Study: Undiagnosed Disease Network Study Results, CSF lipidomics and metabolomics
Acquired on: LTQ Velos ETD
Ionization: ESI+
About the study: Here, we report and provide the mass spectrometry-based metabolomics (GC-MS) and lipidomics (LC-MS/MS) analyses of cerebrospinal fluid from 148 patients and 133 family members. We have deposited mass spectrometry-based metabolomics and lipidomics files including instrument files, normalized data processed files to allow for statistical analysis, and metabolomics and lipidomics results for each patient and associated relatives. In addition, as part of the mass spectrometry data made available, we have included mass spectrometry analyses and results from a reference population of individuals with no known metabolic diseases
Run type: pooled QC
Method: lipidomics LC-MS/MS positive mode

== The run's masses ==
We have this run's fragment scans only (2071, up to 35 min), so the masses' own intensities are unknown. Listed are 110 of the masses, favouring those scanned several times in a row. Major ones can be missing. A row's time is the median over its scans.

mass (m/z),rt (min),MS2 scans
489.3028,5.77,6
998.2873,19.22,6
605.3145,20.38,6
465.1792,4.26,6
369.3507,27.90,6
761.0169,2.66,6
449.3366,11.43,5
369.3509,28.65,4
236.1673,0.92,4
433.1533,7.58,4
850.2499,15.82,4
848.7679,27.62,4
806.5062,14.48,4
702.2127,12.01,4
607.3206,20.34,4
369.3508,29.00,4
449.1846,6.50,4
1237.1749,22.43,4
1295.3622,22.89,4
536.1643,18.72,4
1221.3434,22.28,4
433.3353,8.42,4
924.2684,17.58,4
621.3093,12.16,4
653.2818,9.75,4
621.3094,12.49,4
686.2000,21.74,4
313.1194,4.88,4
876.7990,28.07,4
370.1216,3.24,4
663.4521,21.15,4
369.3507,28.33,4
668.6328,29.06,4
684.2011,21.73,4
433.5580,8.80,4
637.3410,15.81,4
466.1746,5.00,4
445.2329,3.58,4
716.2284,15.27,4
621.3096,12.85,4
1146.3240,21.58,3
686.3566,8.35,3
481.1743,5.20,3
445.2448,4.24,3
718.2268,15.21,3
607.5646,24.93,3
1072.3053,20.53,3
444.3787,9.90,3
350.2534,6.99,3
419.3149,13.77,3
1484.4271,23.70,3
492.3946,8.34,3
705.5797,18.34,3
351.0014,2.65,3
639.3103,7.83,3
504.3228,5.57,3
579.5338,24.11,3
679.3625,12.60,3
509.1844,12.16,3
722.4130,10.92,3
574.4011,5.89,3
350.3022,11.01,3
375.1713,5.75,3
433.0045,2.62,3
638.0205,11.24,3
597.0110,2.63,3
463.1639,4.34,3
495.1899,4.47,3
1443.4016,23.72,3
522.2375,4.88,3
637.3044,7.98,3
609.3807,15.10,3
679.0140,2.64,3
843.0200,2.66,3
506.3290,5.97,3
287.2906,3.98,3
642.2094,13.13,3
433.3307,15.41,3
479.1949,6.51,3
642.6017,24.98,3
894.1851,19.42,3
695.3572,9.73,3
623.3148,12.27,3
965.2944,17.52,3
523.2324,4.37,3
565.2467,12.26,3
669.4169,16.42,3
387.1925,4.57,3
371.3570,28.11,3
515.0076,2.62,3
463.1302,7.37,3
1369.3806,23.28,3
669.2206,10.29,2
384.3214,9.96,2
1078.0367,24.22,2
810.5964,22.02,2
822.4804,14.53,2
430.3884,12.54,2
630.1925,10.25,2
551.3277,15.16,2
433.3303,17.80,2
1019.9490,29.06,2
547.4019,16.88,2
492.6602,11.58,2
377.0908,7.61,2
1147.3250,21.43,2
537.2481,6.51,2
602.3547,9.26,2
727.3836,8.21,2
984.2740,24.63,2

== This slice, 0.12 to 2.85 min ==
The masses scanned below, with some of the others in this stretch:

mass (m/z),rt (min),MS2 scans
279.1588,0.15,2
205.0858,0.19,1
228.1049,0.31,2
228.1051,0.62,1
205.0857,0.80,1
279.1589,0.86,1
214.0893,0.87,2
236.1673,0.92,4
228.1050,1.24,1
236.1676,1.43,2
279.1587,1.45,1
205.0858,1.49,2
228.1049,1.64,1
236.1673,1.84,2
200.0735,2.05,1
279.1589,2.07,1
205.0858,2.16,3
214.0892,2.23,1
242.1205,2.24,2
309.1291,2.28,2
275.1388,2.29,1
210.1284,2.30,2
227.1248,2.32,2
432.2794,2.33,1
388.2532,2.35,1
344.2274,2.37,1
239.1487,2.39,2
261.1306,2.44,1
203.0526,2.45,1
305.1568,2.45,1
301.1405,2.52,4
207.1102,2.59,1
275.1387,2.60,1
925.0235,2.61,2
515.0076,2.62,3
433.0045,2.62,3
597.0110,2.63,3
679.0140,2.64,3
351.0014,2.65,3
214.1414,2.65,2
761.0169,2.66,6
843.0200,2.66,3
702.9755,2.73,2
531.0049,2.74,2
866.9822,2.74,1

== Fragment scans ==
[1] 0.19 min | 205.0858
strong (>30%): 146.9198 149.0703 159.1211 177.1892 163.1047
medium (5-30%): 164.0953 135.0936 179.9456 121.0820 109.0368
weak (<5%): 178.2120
Tentative composition C12H13O3+. A better scan would help confirm this. Much of the strong signal is not assigned to this ion.

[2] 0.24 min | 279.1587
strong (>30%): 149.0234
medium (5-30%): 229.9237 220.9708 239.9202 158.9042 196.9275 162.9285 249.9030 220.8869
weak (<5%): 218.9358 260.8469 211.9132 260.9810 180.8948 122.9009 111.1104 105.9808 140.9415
C16H23O4+; most likely C16H22O4 as [M+H]+. No structure assigned. Class: Benzene and substituted derivatives. A better scan would help confirm this.
Peaks: 149.0234 = C8H5O3+

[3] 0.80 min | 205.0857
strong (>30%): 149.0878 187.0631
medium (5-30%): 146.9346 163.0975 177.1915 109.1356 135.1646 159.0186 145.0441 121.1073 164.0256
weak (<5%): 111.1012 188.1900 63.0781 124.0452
Tentative composition C12H13O3+. A better scan would help confirm this. Much of the strong signal is not assigned to this ion.

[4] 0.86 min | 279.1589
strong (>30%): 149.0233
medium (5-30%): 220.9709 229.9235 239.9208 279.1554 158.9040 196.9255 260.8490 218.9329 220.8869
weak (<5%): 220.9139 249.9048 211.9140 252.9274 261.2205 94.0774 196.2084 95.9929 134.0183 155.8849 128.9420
C16H23O4+; most likely C16H22O4 as [M+H]+. No structure assigned. Class: Benzene and substituted derivatives. A better scan would help confirm this.
Peaks: 149.0233 = C8H5O3+

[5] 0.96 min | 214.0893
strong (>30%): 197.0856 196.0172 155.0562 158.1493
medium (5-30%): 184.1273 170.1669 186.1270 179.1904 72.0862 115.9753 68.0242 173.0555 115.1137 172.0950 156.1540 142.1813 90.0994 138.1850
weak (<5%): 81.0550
Formula: undetermined. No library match.

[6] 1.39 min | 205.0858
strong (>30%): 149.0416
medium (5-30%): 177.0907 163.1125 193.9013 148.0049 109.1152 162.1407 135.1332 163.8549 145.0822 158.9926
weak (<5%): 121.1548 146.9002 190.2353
Tentative composition C12H13O3+. A better scan would help confirm this. Much of the strong signal is not assigned to this ion.

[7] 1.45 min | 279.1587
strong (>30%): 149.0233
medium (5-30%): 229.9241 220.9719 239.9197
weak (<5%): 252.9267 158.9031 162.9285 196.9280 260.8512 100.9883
C16H23O4+; most likely C16H22O4 as [M+H]+. No structure assigned. Class: Benzene and substituted derivatives. A better scan would help confirm this.
Peaks: 149.0233 = C8H5O3+

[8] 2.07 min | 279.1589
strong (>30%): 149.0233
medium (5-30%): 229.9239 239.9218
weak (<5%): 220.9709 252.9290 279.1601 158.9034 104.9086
C16H23O4+; most likely C16H22O4 as [M+H]+. No structure assigned. Class: Benzene and substituted derivatives. A better scan would help confirm this.
Peaks: 279.1601 = C16H23O4+ precursor | 149.0233 = C8H5O3+
Possible structures for C16H22O4 [M+H]+ (probability): Dibutyl phthalate, CCCCOC(=O)c1ccccc1C(=O)OCCCC 27% | Diisobutyl phthalate, CC(C)COC(=O)c1ccccc1C(=O)OCC(C)C 7% | Octyl hydrogen phthalate, CCCCCCCCOC(=O)c1ccccc1C(=O)O 6% | none of these 60%

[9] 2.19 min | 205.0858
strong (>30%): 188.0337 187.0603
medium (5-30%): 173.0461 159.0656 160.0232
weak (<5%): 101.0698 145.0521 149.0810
Tentative composition C12H13O3+. A better scan would help confirm this. Much of the strong signal is not assigned to this ion.

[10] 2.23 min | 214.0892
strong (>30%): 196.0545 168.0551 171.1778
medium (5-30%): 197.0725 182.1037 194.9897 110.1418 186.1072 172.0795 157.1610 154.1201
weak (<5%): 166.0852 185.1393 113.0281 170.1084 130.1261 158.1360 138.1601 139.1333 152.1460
Tentative composition C10H16NO2S+. Much of the strong signal is not assigned to this ion.

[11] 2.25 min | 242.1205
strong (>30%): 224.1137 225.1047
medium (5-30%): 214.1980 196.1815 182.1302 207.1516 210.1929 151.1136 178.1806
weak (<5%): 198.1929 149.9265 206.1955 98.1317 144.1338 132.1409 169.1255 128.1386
Tentative composition C12H20NO2S+. A better scan would help confirm this.

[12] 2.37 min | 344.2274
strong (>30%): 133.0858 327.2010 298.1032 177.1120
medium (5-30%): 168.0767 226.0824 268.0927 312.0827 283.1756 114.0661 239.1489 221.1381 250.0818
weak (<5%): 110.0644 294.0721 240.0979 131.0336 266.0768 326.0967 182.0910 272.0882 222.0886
Likely heptaethylene glycol, OCCOCCOCCOCCOCCOCCOCCO (C14H30O8, [M+NH4]+). A better scan would help confirm this.
Peaks: 327.2010 = C14H31O8+ | 283.1756 = C12H27O7+ from *OCCOCCOCCOCCOCCOCCO | 239.1489 = C10H23O6+ from *OCCOCCOCCOCCOCCO | 177.1120 = C8H17O4+ from *CCOCCOCCOCCO | 133.0858 = C6H13O3+ from *CCOCCOCCO
Possible structures for C14H30O8 [M+NH4]+ (probability): heptaethylene glycol, OCCOCCOCCOCCOCCOCCOCCO 81% | none of these 19%

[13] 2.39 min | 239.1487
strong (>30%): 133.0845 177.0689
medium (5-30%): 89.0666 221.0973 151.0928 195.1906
Ion formula C10H23O6+; adduct and structure open. A better scan would help confirm this.

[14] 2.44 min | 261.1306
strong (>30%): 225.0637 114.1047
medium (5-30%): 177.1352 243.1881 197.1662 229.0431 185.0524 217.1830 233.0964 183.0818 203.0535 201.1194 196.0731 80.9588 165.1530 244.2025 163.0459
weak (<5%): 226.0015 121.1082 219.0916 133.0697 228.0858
Ion formula C10H22NaO6+; adduct and structure open. Another ion of the same compound would help confirm this. Much of the strong signal is not assigned to this ion.

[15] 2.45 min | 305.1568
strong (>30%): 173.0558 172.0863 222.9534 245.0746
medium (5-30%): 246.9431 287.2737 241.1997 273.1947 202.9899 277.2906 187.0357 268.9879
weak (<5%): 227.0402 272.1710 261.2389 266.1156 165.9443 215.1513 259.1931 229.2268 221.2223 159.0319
Formula: undetermined. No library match.

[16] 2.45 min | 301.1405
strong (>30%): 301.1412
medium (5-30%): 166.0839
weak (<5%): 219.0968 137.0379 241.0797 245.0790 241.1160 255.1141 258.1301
Ion formula C16H22NaO4+; adduct and structure open. Another ion of the same compound would help confirm this.

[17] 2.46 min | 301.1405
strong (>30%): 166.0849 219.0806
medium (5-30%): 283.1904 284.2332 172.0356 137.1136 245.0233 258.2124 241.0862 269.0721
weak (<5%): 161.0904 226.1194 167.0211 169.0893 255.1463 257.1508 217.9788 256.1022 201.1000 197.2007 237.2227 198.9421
Tentative composition C16H22NaO4+. A better scan would help confirm this.

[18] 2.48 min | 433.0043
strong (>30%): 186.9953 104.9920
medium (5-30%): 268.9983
Likely salt cluster ion: C10H15O10Na6+.

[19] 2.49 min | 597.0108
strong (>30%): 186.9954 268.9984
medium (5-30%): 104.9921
Likely salt cluster ion: C14H21O14Na8+.

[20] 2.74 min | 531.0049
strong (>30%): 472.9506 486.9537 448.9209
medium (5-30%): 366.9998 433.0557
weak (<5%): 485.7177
Reads as inorganic or metal-containing ion.

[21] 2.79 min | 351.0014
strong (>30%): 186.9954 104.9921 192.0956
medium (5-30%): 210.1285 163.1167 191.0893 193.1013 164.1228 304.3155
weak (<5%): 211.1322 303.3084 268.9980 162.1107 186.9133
Likely salt cluster ion: C8H12O8Na5+.

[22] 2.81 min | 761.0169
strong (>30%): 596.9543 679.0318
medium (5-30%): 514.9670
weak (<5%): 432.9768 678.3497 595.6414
Likely salt cluster ion: C18H27O18Na10+. A better scan would help confirm this.

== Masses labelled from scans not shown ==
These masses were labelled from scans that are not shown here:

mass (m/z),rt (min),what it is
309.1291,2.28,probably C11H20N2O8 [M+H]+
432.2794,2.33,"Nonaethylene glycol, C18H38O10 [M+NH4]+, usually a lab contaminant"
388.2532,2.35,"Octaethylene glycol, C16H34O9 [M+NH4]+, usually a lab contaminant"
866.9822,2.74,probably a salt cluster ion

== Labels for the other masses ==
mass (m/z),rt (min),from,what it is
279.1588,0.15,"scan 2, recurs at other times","probably C16H22O4 [M+H]+ (perhaps background, or a peak's tail)"
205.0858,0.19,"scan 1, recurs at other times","tentatively C12H13O3+ (the spectrum may be mixed) (perhaps background, or a peak's tail)"
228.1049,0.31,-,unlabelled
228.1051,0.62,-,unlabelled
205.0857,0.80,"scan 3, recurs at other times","tentatively C12H13O3+ (the spectrum may be mixed) (perhaps background, or a peak's tail)"
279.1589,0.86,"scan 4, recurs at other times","probably C16H22O4 [M+H]+ (perhaps background, or a peak's tail)"
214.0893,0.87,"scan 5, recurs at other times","unlabelled (perhaps background, or a peak's tail)"
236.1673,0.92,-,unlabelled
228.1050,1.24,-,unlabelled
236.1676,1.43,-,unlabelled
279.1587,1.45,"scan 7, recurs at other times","probably C16H22O4 [M+H]+ (perhaps background, or a peak's tail)"
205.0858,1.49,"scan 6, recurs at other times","tentatively C12H13O3+ (the spectrum may be mixed) (perhaps background, or a peak's tail)"
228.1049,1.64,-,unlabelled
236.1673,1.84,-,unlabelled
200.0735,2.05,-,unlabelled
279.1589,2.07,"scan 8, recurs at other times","probably C16H22O4 [M+H]+ (perhaps background, or a peak's tail)"
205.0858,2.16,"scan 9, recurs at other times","tentatively C12H13O3+ (the spectrum may be mixed) (perhaps background, or a peak's tail)"
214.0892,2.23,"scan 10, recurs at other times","tentatively C10H16NO2S+ (the spectrum may be mixed) (perhaps background, or a peak's tail)"
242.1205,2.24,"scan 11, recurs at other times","tentatively C12H20NO2S+ (perhaps background, or a peak's tail)"
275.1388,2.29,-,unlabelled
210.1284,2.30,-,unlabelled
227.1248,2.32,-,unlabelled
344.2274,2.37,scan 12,"likely heptaethylene glycol, C14H30O8 [M+NH4]+, usually a lab contaminant"
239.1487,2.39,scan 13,probably C10H23O6+
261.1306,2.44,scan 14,probably C10H22NaO6+ (the spectrum may be mixed)
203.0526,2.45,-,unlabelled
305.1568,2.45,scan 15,unlabelled
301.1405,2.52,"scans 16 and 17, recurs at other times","probably C16H22NaO4+ (perhaps background, or a peak's tail)"
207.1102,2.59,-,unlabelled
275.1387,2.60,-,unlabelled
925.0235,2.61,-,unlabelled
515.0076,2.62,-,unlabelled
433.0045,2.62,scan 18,probably a salt cluster ion
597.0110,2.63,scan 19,probably a salt cluster ion
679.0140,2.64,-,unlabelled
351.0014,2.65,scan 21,probably a salt cluster ion
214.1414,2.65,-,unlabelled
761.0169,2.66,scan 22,probably a salt cluster ion
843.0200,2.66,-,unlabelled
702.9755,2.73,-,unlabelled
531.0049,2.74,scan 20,probably an inorganic or metal-containing ion